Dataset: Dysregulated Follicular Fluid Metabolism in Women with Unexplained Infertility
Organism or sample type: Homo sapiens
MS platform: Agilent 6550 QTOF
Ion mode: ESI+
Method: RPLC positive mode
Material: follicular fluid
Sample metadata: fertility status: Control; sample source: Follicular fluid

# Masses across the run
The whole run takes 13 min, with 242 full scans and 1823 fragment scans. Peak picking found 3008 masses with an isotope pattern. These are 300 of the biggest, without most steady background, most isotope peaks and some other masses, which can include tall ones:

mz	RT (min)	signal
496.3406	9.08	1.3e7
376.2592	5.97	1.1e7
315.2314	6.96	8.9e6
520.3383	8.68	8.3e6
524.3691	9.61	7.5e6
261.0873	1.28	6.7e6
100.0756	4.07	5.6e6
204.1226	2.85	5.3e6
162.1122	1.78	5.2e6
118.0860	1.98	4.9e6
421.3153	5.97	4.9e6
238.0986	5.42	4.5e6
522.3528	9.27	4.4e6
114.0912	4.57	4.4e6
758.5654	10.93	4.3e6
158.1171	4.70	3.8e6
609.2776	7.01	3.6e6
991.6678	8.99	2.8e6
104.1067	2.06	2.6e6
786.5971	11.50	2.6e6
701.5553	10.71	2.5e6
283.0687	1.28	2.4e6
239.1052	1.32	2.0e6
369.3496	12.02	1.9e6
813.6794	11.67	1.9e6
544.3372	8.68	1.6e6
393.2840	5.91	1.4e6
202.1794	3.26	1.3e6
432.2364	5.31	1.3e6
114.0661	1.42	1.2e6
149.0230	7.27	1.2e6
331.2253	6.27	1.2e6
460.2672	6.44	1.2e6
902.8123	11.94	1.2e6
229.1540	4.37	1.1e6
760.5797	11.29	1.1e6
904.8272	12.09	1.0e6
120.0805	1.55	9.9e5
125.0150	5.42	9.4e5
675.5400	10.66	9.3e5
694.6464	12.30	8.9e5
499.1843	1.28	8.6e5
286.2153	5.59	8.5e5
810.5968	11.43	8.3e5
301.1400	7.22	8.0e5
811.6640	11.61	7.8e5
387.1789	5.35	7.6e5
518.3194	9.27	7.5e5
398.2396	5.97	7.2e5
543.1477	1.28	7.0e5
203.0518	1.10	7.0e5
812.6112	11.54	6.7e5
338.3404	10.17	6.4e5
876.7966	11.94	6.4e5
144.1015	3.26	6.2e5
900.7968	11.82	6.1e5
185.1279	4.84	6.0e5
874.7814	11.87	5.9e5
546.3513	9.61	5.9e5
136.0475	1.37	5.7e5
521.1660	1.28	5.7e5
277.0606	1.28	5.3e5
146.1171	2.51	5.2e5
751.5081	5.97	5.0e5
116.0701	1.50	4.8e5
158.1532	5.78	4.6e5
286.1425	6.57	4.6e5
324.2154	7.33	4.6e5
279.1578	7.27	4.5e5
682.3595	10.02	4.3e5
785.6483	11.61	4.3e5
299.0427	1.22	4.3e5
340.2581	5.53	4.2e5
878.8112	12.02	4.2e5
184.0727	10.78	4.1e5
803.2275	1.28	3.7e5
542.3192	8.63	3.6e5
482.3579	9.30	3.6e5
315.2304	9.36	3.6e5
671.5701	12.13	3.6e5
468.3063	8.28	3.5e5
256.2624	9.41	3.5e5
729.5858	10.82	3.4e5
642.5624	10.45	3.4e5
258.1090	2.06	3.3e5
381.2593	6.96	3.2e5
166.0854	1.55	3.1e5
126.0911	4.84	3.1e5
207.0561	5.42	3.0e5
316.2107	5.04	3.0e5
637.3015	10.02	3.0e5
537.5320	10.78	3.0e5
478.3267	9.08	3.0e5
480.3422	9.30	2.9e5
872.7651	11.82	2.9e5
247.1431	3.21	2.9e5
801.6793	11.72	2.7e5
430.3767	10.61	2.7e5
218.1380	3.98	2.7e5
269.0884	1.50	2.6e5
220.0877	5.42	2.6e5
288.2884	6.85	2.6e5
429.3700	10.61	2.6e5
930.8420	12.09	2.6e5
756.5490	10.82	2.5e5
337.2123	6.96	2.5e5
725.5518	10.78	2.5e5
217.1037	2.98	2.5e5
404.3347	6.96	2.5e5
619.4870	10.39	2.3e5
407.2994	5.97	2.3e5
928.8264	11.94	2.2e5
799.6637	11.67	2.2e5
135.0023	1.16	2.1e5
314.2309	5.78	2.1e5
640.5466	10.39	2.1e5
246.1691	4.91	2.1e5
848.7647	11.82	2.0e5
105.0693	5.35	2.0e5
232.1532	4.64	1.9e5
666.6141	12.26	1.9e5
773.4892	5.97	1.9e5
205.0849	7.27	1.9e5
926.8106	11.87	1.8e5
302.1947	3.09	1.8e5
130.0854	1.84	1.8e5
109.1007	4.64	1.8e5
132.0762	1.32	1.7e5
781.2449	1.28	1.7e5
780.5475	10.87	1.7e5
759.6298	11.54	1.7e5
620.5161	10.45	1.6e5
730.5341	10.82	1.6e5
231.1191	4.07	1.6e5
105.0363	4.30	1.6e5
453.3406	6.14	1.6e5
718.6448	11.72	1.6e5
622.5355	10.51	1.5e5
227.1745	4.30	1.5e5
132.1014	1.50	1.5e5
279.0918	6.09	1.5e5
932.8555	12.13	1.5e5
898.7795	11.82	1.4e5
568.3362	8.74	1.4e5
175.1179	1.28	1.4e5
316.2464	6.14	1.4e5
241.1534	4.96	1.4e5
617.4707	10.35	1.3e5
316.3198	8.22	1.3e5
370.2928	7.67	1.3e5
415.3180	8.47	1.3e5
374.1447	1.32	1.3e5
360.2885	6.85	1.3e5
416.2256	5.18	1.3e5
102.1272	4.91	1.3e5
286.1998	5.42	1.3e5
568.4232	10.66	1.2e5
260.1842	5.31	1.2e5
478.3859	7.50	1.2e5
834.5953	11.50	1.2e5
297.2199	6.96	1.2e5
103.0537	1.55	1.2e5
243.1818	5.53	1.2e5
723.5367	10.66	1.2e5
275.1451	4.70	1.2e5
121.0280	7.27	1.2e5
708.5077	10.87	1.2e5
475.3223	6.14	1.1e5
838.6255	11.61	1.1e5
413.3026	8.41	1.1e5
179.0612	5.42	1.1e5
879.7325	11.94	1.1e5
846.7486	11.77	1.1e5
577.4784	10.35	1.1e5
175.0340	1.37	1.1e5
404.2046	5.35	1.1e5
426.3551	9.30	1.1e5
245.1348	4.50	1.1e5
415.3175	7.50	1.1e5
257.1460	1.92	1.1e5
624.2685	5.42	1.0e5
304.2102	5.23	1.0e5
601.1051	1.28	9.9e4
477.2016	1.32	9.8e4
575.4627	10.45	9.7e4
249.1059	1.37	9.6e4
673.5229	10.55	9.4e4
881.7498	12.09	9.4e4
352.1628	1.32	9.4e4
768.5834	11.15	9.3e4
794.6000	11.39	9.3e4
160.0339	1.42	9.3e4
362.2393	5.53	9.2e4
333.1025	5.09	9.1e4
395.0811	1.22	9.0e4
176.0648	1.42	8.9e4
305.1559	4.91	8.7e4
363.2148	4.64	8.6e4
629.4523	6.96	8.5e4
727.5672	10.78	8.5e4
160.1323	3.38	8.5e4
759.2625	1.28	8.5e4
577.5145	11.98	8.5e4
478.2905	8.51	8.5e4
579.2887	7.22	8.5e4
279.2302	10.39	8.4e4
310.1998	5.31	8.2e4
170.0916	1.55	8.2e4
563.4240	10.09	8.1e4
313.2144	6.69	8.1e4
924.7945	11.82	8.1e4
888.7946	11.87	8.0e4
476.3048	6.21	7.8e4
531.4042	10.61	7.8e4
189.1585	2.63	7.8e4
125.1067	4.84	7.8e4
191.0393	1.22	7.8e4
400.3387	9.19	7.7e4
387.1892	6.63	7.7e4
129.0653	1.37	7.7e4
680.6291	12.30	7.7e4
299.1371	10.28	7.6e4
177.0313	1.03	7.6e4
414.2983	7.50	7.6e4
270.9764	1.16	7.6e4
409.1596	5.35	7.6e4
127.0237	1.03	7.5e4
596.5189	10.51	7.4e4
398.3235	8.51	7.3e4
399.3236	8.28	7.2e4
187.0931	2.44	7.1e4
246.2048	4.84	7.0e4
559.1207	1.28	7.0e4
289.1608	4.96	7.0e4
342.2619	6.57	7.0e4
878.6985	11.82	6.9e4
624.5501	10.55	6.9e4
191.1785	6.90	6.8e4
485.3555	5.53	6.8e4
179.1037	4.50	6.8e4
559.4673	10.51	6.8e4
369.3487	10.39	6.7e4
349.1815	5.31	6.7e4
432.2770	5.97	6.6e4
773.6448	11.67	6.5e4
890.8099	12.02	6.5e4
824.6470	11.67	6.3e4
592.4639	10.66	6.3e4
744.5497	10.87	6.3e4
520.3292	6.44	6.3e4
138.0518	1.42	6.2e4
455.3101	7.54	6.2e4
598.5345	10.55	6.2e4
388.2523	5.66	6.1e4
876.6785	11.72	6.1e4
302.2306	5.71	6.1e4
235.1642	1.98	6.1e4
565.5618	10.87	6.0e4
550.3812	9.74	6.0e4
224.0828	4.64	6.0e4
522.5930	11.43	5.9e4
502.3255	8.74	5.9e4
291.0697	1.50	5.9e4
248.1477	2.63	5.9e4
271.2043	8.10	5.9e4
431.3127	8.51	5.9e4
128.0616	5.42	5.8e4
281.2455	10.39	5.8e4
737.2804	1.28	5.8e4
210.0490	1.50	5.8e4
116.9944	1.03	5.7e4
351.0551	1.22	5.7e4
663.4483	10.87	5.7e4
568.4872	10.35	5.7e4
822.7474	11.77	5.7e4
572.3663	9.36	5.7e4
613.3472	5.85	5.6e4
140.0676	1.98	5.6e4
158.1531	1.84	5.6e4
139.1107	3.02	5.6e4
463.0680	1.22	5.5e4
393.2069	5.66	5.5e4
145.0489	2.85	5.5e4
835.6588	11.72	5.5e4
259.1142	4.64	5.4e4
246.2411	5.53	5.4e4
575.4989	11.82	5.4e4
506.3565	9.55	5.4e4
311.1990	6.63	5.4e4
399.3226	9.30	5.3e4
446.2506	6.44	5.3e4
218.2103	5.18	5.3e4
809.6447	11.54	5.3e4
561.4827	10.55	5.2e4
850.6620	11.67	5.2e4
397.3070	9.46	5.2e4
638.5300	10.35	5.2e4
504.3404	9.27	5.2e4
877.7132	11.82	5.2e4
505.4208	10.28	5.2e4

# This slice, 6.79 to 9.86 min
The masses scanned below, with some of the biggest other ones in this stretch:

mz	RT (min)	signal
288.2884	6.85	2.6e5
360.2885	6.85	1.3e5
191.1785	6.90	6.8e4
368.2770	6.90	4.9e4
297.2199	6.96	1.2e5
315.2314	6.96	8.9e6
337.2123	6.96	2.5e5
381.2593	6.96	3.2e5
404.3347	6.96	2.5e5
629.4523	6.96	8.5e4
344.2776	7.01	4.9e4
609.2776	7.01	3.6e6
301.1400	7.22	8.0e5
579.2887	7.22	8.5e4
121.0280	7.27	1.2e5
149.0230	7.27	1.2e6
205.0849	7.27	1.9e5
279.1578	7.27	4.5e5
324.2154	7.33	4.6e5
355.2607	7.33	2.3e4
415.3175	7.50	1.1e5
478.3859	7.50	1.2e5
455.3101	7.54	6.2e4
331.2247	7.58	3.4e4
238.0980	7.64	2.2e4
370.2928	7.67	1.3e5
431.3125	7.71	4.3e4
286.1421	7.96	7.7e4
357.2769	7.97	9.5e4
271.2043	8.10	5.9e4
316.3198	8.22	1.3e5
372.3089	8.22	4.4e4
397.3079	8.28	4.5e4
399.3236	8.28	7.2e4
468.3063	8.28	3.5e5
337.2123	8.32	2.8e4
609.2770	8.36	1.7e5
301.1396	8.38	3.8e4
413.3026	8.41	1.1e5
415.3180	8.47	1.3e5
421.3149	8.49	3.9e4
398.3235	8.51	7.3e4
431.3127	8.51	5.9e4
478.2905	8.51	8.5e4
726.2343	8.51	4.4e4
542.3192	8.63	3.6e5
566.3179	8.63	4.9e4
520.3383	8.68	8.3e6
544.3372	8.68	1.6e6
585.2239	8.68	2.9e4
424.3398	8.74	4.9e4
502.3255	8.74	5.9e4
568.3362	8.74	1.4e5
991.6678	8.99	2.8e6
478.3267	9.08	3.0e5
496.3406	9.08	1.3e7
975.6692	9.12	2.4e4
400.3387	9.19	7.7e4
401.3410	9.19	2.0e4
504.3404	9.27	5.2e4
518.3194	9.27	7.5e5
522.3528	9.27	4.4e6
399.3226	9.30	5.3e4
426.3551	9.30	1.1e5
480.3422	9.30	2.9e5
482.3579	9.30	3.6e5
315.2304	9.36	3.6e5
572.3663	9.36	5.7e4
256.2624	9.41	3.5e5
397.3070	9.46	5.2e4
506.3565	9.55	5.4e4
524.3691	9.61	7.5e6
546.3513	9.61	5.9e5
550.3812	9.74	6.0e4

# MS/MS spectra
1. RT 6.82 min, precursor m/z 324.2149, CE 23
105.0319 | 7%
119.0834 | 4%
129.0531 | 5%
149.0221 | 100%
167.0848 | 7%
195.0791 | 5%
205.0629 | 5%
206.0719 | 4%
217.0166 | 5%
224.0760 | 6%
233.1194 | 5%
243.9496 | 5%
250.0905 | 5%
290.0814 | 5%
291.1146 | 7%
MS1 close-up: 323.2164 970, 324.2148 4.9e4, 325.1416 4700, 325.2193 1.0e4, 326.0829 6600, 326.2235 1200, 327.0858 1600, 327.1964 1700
Composition C18H30NO4+; not identified further.
Peaks:
- m/z 105.0319 C7H5O+
- m/z 129.0531 C6H9O3+ (C12H21NO lost)
- m/z 149.0221 C8H5O3+
- m/z 167.0848 C13H11+

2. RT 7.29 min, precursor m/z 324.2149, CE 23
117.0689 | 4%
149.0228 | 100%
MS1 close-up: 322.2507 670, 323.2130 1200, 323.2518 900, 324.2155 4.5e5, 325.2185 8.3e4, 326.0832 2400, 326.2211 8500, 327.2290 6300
Composition C18H30NO4+; not identified further. Class: Benzene and substituted derivatives.
Peaks:
- m/z 117.0689 C9H9+
- m/z 149.0228 C8H5O3+

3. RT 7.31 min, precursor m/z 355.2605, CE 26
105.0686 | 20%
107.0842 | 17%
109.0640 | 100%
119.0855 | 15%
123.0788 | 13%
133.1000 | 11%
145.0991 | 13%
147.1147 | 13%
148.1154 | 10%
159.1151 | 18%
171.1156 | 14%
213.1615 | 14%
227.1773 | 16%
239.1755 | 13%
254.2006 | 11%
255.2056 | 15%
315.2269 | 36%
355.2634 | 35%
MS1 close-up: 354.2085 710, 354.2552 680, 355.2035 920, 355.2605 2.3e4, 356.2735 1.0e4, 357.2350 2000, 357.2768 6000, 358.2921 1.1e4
Best ion formula, uncertain: C24H35O2+.
Peaks:
- m/z 105.0686 C8H9+
- m/z 107.0842 C8H11+
- m/z 109.0640 C7H9O+
- m/z 119.0855 C9H11+
- m/z 123.0788 C8H11O+
- m/z 133.1000 C10H13+
- m/z 159.1151 C12H15+ (C12H20O2 lost)
- m/z 171.1156 C13H15+ (C11H20O2 lost)
- m/z 213.1615 C16H21+ (C8H14O2 lost)
- m/z 227.1773 C17H23+ (C7H12O2 lost)
- m/z 254.2006 C19H26+•
- m/z 355.2634 precursor

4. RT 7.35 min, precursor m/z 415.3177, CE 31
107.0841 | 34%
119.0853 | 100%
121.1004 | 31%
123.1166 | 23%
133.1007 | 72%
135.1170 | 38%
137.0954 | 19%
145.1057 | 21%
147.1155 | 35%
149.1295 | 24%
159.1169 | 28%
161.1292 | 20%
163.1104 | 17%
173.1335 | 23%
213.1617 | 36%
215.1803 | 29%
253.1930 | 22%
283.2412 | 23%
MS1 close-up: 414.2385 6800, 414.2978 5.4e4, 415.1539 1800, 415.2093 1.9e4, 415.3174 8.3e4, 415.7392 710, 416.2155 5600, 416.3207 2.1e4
Composition C27H43O3+; not identified further.
Peaks:
- m/z 107.0841 C8H11+
- m/z 119.0853 C9H11+
- m/z 121.1004 C9H13+
- m/z 123.1166 C9H15+
- m/z 133.1007 C10H13+
- m/z 137.0954 C9H13O+
- m/z 147.1155 C11H15+
- m/z 163.1104 C11H15O+
- m/z 213.1617 C16H21+
- m/z 253.1930 C19H25+ (C8H18O3 lost)
- m/z 283.2412 C21H31+ (C6H12O3 lost)

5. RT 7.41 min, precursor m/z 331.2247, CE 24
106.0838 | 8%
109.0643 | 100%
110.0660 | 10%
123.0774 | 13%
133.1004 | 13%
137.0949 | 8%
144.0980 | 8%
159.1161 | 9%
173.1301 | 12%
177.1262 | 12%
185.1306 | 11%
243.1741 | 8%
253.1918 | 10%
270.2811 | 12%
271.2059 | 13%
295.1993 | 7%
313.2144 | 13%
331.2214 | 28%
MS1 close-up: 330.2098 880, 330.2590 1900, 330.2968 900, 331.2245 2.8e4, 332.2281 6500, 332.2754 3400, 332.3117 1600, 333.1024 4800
Composition C21H31O3+; not identified further.
Candidates for C21H30O3 [M+H]+, with the chance of each:
- hydroxyprogesterone, CC(=O)C1(O)CCC2C3CCC4=CC(=O)CCC4(C)C3CCC21C: 12%
- 16alpha-hydroxyprogesterone, CC(=O)C1C(O)CC2C3CCC4=CC(=O)CCC4(C)C3CCC21C: 9%
- 17alpha-hydroxyprogesterone, CC(=O)C1(O)CCC2C3CC=C4CC(=O)CCC4(C)C3CCC21C: 4%
- COC(=O)C1CCC2C3CCC4=CC(=O)CCC4(C)C3CCC12C: 4%
- none of these: 71%
Peaks:
- m/z 109.0643 C7H9O+
- m/z 133.1004 C10H13+ (C11H18O3 lost)
- m/z 137.0949 C9H13O+ (C12H18O2 lost)
- m/z 159.1161 C12H15+ (C9H16O3 lost)
- m/z 177.1262 C12H17O+ (C9H14O2 lost)
- m/z 185.1306 C14H17+ (C7H14O3 lost)
- m/z 313.2144 C21H29O2+ (H2O lost)
- m/z 331.2214 precursor

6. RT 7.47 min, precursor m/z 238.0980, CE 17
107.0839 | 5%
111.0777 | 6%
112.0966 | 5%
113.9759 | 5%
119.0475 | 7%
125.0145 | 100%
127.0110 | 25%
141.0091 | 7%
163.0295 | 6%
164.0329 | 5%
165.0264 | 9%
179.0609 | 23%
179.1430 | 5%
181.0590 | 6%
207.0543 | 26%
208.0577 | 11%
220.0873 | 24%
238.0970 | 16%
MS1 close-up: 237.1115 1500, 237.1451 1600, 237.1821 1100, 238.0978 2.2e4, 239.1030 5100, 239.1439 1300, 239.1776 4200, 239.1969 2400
Tentatively Ketamine, CNC1(c2ccccc2Cl)CCCCC1=O (C13H16ClNO, [M+H]+). The call may need more than this one scan.
Candidates for C13H16ClNO [M+H]+, with the chance of each:
- Ketamine, CNC1(c2ccccc2Cl)CCCCC1=O: 60%
- none of these: 40%
Peaks:
- m/z 107.0839 C8H11+ (C5H6ClNO lost)
- m/z 119.0475 C8H7O+ (C5H10ClN lost)
- m/z 125.0145 C7H6Cl+ (C6H11NO lost)
- m/z 141.0091 C7H6ClO+ (C6H11N lost)
- m/z 163.0295 C10H8Cl+ (C3H9NO lost)
- m/z 179.0609 C11H12Cl+ (C2H5NO lost)
- m/z 220.0873 C13H15ClN+ (H2O lost)
- m/z 238.0970 precursor

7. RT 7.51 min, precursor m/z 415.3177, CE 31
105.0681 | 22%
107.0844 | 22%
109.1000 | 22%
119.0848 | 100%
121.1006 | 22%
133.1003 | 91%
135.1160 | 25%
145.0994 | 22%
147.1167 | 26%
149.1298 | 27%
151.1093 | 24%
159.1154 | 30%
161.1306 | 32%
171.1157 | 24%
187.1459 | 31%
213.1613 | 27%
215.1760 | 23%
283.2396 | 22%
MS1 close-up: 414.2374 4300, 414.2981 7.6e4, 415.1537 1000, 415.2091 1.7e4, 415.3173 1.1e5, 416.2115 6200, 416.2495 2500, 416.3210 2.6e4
Composition C27H43O3+; not identified further.
Peaks:
- m/z 107.0844 C8H11+
- m/z 109.1000 C8H13+
- m/z 119.0848 C9H11+
- m/z 121.1006 C9H13+
- m/z 133.1003 C10H13+
- m/z 135.1160 C10H15+
- m/z 145.0994 C11H13+
- m/z 147.1167 C11H15+
- m/z 159.1154 C12H15+
- m/z 161.1306 C12H17+
- m/z 171.1157 C13H15+
- m/z 283.2396 C21H31+ (C6H12O3 lost)

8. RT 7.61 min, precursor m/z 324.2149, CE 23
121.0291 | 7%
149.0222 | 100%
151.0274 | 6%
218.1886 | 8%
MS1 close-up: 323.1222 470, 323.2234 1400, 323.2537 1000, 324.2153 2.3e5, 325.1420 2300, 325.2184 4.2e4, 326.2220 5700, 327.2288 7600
Dipentyl phthalate, CCCCCOC(=O)c1ccccc1C(=O)OCCCCC or a close isomer (C18H26O4, [M+NH4]+). Class: Benzene and substituted derivatives.
Peaks:
- m/z 149.0222 C8H5O3+
- m/z 218.1886 C15H24N+ (C3H6O4 lost)

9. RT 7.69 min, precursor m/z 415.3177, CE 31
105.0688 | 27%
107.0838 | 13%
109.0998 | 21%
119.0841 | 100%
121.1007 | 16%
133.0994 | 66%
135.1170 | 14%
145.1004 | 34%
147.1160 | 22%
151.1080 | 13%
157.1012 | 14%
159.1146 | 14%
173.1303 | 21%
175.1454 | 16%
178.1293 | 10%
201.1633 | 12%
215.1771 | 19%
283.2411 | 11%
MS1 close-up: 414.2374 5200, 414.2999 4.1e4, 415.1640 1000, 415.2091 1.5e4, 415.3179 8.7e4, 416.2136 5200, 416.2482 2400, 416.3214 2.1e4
Composition C27H43O3+; not identified further.
Peaks:
- m/z 105.0688 C8H9+
- m/z 109.0998 C8H13+
- m/z 119.0841 C9H11+
- m/z 121.1007 C9H13+
- m/z 133.0994 C10H13+
- m/z 145.1004 C11H13+
- m/z 147.1160 C11H15+
- m/z 157.1012 C12H13+
- m/z 201.1633 C15H21+
- m/z 215.1771 C16H23+
- m/z 283.2411 C21H31+ (C6H12O3 lost)

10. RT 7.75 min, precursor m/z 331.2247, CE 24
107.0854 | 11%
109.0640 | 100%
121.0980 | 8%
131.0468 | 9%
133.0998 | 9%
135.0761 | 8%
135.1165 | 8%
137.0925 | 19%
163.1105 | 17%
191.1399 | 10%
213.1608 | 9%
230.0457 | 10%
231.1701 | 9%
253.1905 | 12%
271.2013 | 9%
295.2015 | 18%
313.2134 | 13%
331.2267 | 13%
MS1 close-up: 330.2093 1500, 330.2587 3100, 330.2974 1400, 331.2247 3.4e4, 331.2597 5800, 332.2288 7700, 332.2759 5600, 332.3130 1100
Composition C21H31O3+; not identified further.
Candidates for C21H30O3 [M+H]+, with the chance of each:
- hydroxyprogesterone, CC(=O)C1(O)CCC2C3CCC4=CC(=O)CCC4(C)C3CCC21C: 10%
- 16alpha-hydroxyprogesterone, CC(=O)C1C(O)CC2C3CCC4=CC(=O)CCC4(C)C3CCC21C: 6%
- CC(=O)C1(O)CC(C)C2C3CCC4=CC(=O)CCC4C3CCC21C: 5%
- 17alpha-hydroxyprogesterone, CC(=O)C1(O)CCC2C3CC=C4CC(=O)CCC4(C)C3CCC21C: 4%
- none of these: 75%
Peaks:
- m/z 107.0854 C8H11+
- m/z 109.0640 C7H9O+
- m/z 133.0998 C10H13+ (C11H18O3 lost)
- m/z 135.1165 C10H15+ (C11H16O3 lost)
- m/z 163.1105 C11H15O+ (C10H16O2 lost)
- m/z 313.2134 C21H29O2+ (H2O lost)
- m/z 331.2267 precursor

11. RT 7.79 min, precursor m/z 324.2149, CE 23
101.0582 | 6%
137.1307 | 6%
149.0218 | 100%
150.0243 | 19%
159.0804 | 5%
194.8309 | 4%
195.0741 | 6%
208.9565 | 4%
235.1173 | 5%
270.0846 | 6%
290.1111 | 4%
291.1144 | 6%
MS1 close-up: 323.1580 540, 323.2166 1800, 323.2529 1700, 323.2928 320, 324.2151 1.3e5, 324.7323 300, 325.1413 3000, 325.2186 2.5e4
Composition C18H30NO4+; not identified further. Class: Benzene and substituted derivatives.
Peaks:
- m/z 101.0582 C5H9O2+
- m/z 137.1307 C10H17+ (C8H13NO4 lost)
- m/z 149.0218 C8H5O3+
- m/z 159.0804 C11H11O+

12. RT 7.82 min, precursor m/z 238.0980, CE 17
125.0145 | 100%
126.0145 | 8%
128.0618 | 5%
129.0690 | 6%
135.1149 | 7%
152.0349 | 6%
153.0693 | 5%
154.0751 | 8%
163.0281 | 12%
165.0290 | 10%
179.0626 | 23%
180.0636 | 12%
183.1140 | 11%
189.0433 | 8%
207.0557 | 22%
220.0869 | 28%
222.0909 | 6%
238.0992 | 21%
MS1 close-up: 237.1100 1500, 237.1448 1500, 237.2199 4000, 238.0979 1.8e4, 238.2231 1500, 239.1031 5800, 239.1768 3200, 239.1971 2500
Tentatively Ketamine, CNC1(c2ccccc2Cl)CCCCC1=O (C13H16ClNO, [M+H]+). The call may need more than this one scan.
Candidates for C13H16ClNO [M+H]+, with the chance of each:
- Ketamine, CNC1(c2ccccc2Cl)CCCCC1=O: 61%
- none of these: 39%
Peaks:
- m/z 125.0145 C7H6Cl+ (C6H11NO lost)
- m/z 129.0690 C10H9+ (C3H8ClNO lost)
- m/z 207.0557 C12H12ClO+ (CH5N lost)
- m/z 220.0869 C13H15ClN+ (H2O lost)
- m/z 238.0992 precursor

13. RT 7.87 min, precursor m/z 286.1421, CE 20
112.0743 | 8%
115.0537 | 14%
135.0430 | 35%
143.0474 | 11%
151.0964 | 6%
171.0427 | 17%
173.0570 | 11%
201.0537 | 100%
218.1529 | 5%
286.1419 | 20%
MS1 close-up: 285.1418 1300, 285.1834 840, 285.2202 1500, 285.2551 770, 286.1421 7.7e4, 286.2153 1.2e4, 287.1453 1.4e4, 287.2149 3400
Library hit: Piperine; C17H19NO3; [M+H]+; O=C(C=CC=Cc1ccc2c(c1)OCO2)N1CCCCC1. A positional isomer or stereoisomer could give the same spectrum. (Alkaloids and derivatives).
Peaks:
- m/z 112.0743 C6H10NO+ from *C(=O)N1CCCCC1
- m/z 115.0537 C9H7+ (C8H13NO3 lost)
- m/z 135.0430 C8H7O2+ (C9H13NO lost)
- m/z 143.0474 C10H7O+ (C7H13NO2 lost)
- m/z 171.0427 C11H7O2+ (C6H13NO lost)
- m/z 201.0537 C12H9O3+ from *C(=O)C=CC=Cc1ccc2c(c1)OCO2
- m/z 286.1419 precursor

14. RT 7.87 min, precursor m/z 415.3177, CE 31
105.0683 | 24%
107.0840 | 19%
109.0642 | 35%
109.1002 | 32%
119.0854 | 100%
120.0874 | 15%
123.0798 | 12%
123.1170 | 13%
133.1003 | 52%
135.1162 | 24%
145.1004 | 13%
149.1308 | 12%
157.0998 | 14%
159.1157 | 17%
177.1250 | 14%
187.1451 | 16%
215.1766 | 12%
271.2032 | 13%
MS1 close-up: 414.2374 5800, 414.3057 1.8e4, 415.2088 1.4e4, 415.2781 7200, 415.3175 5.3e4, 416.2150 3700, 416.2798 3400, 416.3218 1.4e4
C27H43O3+; most likely C27H42O3 as [M+H]+. No structure assigned. Class: Steroids and steroid derivatives.
Peaks:
- m/z 105.0683 C8H9+
- m/z 107.0840 C8H11+
- m/z 109.0642 C7H9O+
- m/z 109.1002 C8H13+
- m/z 119.0854 C9H11+
- m/z 123.0798 C8H11O+
- m/z 123.1170 C9H15+
- m/z 133.1003 C10H13+
- m/z 135.1162 C10H15+
- m/z 145.1004 C11H13+
- m/z 149.1308 C11H17+
- m/z 157.0998 C12H13+
- m/z 159.1157 C12H15+
- m/z 271.2032 C19H27O+ (C8H16O2 lost)

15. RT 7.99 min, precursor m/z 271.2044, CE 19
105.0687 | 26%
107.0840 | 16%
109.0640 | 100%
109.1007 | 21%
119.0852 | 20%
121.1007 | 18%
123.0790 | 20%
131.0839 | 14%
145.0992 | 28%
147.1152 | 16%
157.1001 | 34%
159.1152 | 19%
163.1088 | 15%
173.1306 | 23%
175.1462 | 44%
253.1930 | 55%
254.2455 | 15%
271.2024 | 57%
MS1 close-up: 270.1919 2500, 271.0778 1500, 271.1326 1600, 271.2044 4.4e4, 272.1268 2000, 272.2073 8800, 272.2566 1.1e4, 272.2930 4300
Composition C19H27O+; not identified further.
Candidates for C19H26O [M+H]+, with the chance of each:
- Androstadienoned, CC12C=CCC1C1CCC3=CC(=O)CCC3(C)C1CC2: 8%
- CC12CCC(=O)C=C1CCC1C2CCC23CC2CCC13: 5%
- CC1CC=C2C1CCC1C2CCC2=CC(=O)CCC21C: 5%
- none of these: 82%
Peaks:
- m/z 105.0687 C8H9+ (C11H18O lost)
- m/z 107.0840 C8H11+ (C11H16O lost)
- m/z 109.0640 C7H9O+ (C12H18 lost)
- m/z 109.1007 C8H13+ (C11H14O lost)
- m/z 119.0852 C9H11+ (C10H16O lost)
- m/z 121.1007 C9H13+ (C10H14O lost)
- m/z 123.0790 C8H11O+ (C11H16 lost)
- m/z 131.0839 C10H11+ (C9H16O lost)
- m/z 147.1152 C11H15+ (C8H12O lost)
- m/z 157.1001 C12H13+ (C7H14O lost)
- m/z 159.1152 C12H15+ (C7H12O lost)
- m/z 173.1306 C13H17+ (C6H10O lost)
- m/z 175.1462 C13H19+ (C6H8O lost)
- m/z 253.1930 C19H25+ (H2O lost)
- m/z 271.2024 precursor

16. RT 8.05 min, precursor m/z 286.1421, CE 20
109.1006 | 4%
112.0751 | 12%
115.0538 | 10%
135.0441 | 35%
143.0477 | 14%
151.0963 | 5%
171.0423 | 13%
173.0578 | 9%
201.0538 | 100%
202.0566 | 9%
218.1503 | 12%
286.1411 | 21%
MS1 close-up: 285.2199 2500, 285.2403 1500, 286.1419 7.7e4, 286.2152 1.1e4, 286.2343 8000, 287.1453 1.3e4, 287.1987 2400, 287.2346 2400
[M+H]+ of C17H19NO3: Piperine, O=C(C=CC=Cc1ccc2c(c1)OCO2)N1CCCCC1.
Candidates for C17H19NO3 [M+H]+, with the chance of each:
- Piperine, O=C(C=CC=Cc1ccc2c(c1)OCO2)N1CCCCC1: 91%
- none of these: 9%
Peaks:
- m/z 109.1006 C8H13+ (C9H7NO3 lost)
- m/z 112.0751 C6H10NO+ from *C(=O)N1CCCCC1
- m/z 115.0538 C9H7+ (C8H13NO3 lost)
- m/z 135.0441 C8H7O2+ (C9H13NO lost)
- m/z 143.0477 C10H7O+ (C7H13NO2 lost)
- m/z 171.0423 C11H7O2+ (C6H13NO lost)
- m/z 173.0578 C11H9O2+ from *C=CC=Cc1ccc2c(c1)OCO2
- m/z 201.0538 C12H9O3+ from *C(=O)C=CC=Cc1ccc2c(c1)OCO2
- m/z 286.1411 precursor

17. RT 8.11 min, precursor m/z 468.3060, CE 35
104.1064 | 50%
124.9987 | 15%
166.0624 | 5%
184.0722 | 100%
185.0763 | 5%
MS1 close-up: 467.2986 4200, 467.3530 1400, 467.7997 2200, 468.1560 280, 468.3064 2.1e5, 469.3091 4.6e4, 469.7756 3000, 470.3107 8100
[M+H]+ of LPC 14:0, C22H46NO7P (rule-based lipid annotation).
Peaks:
- m/z 104.1064 C5H14NO+
- m/z 124.9987 C2H6O4P+
- m/z 166.0624 C5H13NO3P+
- m/z 184.0722 C5H15NO4P+

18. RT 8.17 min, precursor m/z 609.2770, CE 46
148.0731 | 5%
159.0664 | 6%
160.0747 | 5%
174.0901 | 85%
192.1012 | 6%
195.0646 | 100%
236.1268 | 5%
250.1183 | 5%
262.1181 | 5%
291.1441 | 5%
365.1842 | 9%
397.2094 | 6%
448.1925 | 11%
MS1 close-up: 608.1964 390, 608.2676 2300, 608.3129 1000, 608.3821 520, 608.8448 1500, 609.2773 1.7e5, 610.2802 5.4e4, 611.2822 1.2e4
Tentative: Reserpine (C33H40N2O9, [M+H]+), COC(=O)C1C2CC3c4[nH]c5cc(OC)ccc5c4CCN3CC2CC(OC(=O)c2cc(OC)c(OC)c(OC)c2)C1OC, or a close isomer.
Peaks:
- m/z 160.0747 C10H10NO+
- m/z 174.0901 C11H12NO+
- m/z 192.1012 C11H14NO2+
- m/z 195.0646 C10H11O4+
- m/z 236.1268 C13H18NO3+
- m/z 365.1842 C22H25N2O3+
- m/z 397.2094 C23H29N2O4+

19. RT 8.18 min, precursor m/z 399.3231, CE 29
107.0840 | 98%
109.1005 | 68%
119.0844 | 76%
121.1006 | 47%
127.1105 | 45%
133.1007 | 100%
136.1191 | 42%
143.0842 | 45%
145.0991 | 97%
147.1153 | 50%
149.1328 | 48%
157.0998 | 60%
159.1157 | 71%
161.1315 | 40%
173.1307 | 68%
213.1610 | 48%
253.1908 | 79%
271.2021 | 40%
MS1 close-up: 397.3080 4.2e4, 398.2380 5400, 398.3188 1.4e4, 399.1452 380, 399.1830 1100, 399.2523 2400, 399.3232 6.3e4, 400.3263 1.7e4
Composition C27H43O2+; not identified further.
Peaks:
- m/z 107.0840 C8H11+
- m/z 109.1005 C8H13+
- m/z 119.0844 C9H11+
- m/z 121.1006 C9H13+
- m/z 127.1105 C8H15O+
- m/z 133.1007 C10H13+
- m/z 143.0842 C11H11+
- m/z 147.1153 C11H15+
- m/z 157.0998 C12H13+
- m/z 159.1157 C12H15+
- m/z 161.1315 C12H17+
- m/z 173.1307 C13H17+

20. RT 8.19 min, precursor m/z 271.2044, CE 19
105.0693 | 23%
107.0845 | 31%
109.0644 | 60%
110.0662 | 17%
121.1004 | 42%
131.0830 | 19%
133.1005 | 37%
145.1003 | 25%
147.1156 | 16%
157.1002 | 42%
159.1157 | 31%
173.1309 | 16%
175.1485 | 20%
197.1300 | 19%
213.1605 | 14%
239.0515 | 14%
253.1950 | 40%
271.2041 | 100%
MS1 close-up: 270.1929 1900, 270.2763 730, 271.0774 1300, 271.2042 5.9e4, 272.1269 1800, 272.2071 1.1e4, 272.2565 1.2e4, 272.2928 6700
Composition C19H27O+; not identified further. May be an in-source fragment.
Peaks:
- m/z 105.0693 C8H9+ (C11H18O lost)
- m/z 107.0845 C8H11+ (C11H16O lost)
- m/z 109.0644 C7H9O+ (C12H18 lost)
- m/z 121.1004 C9H13+ (C10H14O lost)
- m/z 133.1005 C10H13+ (C9H14O lost)
- m/z 145.1003 C11H13+ (C8H14O lost)
- m/z 147.1156 C11H15+ (C8H12O lost)
- m/z 157.1002 C12H13+ (C7H14O lost)
- m/z 159.1157 C12H15+ (C7H12O lost)
- m/z 173.1309 C13H17+ (C6H10O lost)
- m/z 271.2041 precursor

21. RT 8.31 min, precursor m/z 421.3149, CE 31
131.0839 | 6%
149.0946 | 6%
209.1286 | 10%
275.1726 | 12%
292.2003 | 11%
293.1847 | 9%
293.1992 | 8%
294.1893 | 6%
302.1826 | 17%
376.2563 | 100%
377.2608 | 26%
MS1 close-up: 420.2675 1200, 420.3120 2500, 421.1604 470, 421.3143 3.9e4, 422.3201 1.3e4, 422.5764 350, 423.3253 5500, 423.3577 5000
Neutral losses: C2H7N to 376.2563. Formula candidates: C23H41N4O3+, score 0.16.

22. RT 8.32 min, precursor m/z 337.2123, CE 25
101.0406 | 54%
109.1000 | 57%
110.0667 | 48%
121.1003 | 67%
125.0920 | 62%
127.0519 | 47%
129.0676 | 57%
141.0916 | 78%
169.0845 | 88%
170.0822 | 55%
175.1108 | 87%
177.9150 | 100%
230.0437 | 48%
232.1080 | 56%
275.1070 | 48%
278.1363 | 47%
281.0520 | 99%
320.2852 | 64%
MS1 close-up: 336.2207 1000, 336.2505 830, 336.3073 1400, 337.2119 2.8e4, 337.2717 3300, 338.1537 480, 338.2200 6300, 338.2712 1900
Low-mass fragments fit 121.1003 C9H13+, 109.1000 C8H13+.

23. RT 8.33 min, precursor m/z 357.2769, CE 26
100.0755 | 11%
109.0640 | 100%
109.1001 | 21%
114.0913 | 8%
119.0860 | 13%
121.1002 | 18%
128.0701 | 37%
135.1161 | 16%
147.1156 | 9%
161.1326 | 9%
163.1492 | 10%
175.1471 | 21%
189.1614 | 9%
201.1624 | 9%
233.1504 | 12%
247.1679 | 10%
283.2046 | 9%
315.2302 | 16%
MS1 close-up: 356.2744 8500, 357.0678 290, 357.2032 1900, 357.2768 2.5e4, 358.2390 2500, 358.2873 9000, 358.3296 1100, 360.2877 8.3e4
Best ion formula, uncertain: C24H37O2+.
Peaks:
- m/z 109.0640 C7H9O+
- m/z 109.1001 C8H13+
- m/z 121.1002 C9H13+
- m/z 135.1161 C10H15+
- m/z 147.1156 C11H15+
- m/z 175.1471 C13H19+ (C11H18O2 lost)
- m/z 201.1624 C15H21+ (C9H16O2 lost)
- m/z 247.1679 C16H23O2+ (C8H14 lost)
- m/z 283.2046 C20H27O+ (C4H10O lost)
- m/z 315.2302 C21H31O2+ (C3H6 lost)

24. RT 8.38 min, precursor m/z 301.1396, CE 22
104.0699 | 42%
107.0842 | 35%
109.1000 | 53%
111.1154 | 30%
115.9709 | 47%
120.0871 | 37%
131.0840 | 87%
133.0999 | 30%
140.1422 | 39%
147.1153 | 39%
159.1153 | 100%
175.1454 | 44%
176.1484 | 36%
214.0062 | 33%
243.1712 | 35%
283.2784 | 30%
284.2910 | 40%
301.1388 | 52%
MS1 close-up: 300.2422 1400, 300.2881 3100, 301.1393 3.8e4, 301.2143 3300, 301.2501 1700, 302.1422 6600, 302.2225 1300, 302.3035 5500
Best ion formula, uncertain: C16H22NaO4+.

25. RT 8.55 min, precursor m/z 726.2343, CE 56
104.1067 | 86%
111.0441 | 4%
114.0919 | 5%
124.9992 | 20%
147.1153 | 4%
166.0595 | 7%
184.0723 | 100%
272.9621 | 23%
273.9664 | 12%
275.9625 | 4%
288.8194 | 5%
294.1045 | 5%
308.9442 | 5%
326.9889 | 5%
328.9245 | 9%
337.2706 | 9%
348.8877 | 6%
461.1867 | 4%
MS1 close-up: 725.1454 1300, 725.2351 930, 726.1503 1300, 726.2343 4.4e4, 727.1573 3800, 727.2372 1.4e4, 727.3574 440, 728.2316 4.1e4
Low-mass fragments fit 166.0595 C7H8N3O2+, 104.1067 C5H14NO+. Possible markers: 104.1067 (choline).

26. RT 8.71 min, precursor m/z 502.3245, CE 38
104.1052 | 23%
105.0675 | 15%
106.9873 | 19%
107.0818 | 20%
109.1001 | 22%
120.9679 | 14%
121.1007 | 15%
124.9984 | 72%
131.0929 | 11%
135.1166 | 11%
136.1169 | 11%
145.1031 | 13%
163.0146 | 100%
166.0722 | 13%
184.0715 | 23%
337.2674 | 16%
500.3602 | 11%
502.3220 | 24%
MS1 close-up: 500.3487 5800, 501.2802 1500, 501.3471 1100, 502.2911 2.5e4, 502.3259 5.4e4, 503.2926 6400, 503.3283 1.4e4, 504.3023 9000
Low-mass fragments fit 121.1007 C9H13+, 109.1001 C8H13+.

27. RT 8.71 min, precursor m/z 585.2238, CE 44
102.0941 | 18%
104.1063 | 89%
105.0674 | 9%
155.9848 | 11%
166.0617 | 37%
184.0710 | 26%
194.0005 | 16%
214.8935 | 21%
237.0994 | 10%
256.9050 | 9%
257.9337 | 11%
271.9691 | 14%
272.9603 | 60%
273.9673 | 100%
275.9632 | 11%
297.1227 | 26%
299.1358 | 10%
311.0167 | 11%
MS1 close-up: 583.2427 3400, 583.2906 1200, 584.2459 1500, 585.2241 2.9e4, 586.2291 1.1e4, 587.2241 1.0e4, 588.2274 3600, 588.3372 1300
Low-mass fragments fit 104.1063 C5H14NO+. Possible markers: 104.1063 (choline).

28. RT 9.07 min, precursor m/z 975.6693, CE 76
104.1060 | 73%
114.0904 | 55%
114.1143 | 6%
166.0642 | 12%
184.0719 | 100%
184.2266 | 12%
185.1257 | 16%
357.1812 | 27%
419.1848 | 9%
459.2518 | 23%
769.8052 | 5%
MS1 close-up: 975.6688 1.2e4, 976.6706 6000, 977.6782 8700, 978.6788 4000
Low-mass fragments fit 114.0904 C6H12NO+, 104.1060 C5H14NO+. Possible markers: 104.1060 (choline).

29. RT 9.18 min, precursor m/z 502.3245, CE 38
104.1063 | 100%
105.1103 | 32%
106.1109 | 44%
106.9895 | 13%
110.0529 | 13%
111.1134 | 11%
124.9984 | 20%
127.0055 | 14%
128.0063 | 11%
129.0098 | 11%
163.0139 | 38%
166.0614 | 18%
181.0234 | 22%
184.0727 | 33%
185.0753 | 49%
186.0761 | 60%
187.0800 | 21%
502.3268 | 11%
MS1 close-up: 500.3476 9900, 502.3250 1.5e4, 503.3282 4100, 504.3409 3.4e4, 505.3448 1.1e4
Low-mass fragments fit 104.1063 C5H14NO+. Possible markers: 104.1063 (choline).

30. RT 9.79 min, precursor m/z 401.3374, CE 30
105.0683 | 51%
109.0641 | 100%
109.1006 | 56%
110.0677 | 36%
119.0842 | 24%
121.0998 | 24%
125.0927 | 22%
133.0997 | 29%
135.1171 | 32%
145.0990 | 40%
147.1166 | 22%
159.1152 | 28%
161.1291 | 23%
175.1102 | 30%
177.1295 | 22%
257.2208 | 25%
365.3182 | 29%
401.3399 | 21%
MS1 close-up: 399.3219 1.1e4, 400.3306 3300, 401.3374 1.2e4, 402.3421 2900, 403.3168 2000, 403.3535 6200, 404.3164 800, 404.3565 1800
Low-mass fragments fit 109.1006 C8H13+, 109.0641 C7H9O+.

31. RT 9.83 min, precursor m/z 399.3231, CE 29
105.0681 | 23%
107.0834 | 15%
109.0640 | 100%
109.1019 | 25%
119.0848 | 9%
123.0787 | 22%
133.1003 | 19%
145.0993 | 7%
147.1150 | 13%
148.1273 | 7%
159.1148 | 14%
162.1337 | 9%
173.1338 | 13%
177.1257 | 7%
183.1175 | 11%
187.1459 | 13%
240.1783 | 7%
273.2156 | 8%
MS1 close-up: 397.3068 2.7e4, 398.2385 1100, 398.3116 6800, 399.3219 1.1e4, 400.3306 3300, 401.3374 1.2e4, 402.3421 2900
Best ion formula, uncertain: C27H43O2+. The call may need more than this one scan.
Peaks:
- m/z 109.0640 C7H9O+
- m/z 119.0848 C9H11+
- m/z 123.0787 C8H11O+
- m/z 133.1003 C10H13+
- m/z 145.0993 C11H13+
- m/z 147.1150 C11H15+
- m/z 177.1257 C12H17O+

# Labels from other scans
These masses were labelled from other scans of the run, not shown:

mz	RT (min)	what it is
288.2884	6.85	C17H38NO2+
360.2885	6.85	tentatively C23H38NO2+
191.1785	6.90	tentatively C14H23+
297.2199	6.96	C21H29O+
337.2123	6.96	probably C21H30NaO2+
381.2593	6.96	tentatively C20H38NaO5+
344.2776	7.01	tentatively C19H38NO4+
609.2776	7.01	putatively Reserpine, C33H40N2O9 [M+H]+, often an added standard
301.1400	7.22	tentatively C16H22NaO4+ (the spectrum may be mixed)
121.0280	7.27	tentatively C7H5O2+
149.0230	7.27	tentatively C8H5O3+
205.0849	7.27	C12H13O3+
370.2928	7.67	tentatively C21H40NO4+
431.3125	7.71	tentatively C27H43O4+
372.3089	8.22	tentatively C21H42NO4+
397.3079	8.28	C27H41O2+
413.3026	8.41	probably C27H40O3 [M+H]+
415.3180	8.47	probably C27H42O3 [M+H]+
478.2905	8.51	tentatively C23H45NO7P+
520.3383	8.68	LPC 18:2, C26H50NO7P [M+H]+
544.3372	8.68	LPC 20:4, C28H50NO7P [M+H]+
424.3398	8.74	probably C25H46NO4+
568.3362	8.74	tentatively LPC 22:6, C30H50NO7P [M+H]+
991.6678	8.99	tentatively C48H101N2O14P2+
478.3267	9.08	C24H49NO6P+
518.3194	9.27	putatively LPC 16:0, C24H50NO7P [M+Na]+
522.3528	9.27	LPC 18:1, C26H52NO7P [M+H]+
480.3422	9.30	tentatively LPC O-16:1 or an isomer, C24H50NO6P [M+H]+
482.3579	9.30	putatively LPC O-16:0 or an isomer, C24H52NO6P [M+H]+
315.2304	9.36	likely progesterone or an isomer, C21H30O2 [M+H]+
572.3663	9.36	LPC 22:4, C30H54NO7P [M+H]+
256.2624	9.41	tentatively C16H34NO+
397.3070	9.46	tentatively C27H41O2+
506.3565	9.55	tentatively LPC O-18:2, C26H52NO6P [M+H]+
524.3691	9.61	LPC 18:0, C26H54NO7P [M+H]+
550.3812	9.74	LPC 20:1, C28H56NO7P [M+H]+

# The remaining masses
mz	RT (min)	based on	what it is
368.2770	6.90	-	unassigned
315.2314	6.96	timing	probably [M+H]+ of the molecule that gives 337.2123 (C21H30O2)
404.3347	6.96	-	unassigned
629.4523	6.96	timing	probably [2M+H]+ of the molecule that gives 337.2123 (C21H30O2)
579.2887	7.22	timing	probably [2M+Na]+ of the molecule that gives 301.1400 (tentatively C16H22O4)
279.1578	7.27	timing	probably [M+H]+ of the molecule that gives 301.1400 (tentatively C16H22O4)
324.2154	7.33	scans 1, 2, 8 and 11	Dipentyl phthalate or an isomer, C18H26O4 [M+NH4]+, usually a lab contaminant
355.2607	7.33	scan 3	tentatively C24H35O2+
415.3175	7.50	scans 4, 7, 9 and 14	probably C27H42O3 [M+H]+
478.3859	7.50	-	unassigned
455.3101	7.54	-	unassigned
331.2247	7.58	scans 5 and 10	C21H31O3+
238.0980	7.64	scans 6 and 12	tentatively Ketamine, C13H16ClNO [M+H]+
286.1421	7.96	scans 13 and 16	putatively Piperine, C17H19NO3 [M+H]+
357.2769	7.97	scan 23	tentatively C24H37O2+
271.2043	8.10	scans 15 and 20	C19H27O+
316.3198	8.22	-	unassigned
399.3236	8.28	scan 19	C27H43O2+
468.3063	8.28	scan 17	LPC 14:0, C22H46NO7P [M+H]+
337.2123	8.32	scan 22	unassigned
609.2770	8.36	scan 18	tentatively Reserpine or an isomer, C33H40N2O9 [M+H]+, often an added standard
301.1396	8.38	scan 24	tentatively C16H22NaO4+
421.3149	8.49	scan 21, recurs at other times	unassigned (perhaps background, or a peak's tail)
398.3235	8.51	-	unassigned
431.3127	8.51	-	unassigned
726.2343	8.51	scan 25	unassigned
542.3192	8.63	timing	probably [M+Na]+ of the molecule that gives 520.3383 (LPC 18:2)
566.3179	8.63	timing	probably [M+Na]+ of the molecule that gives 544.3372 (LPC 20:4)
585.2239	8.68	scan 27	unassigned
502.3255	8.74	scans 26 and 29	unassigned
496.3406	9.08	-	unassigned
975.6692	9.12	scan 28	unassigned
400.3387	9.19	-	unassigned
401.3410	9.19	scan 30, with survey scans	probably an isotope peak of 400.3387
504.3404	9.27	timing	probably [M+Na]+ of the molecule that gives 482.3579 (putatively LPC O-16:0 or an isomer)
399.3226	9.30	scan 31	tentatively C27H43O2+
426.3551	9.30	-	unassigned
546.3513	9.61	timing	probably [M+Na]+ of the molecule that gives 524.3691 (LPC 18:0)

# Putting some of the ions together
- At 6.96 min, 3 masses probably come from one molecule, C21H30O2: 337.2123 [M+Na]+, 315.2314 [M+H]+ and 629.4523 [2M+H]+.
- At 7.22 min, 3 masses probably come from one molecule, C16H22O4: 301.1400 [M+Na]+, 279.1578 [M+H]+ and 579.2887 [2M+Na]+.
- At 8.68 min, 2 masses probably come from one molecule, LPC 18:2 (C26H50NO7P): 520.3383 [M+H]+ and 542.3192 [M+Na]+.
- At 8.68 min, 2 masses probably come from one molecule, LPC 20:4 (C28H50NO7P): 544.3372 [M+H]+ and 566.3179 [M+Na]+.
- At 9.30 min, 2 masses probably come from one molecule, putatively LPC O-16:0 or an isomer (C24H52NO6P): 482.3579 [M+H]+ and 504.3404 [M+Na]+.
- At 9.61 min, 2 masses probably come from one molecule, LPC 18:0 (C26H54NO7P): 524.3691 [M+H]+ and 546.3513 [M+Na]+.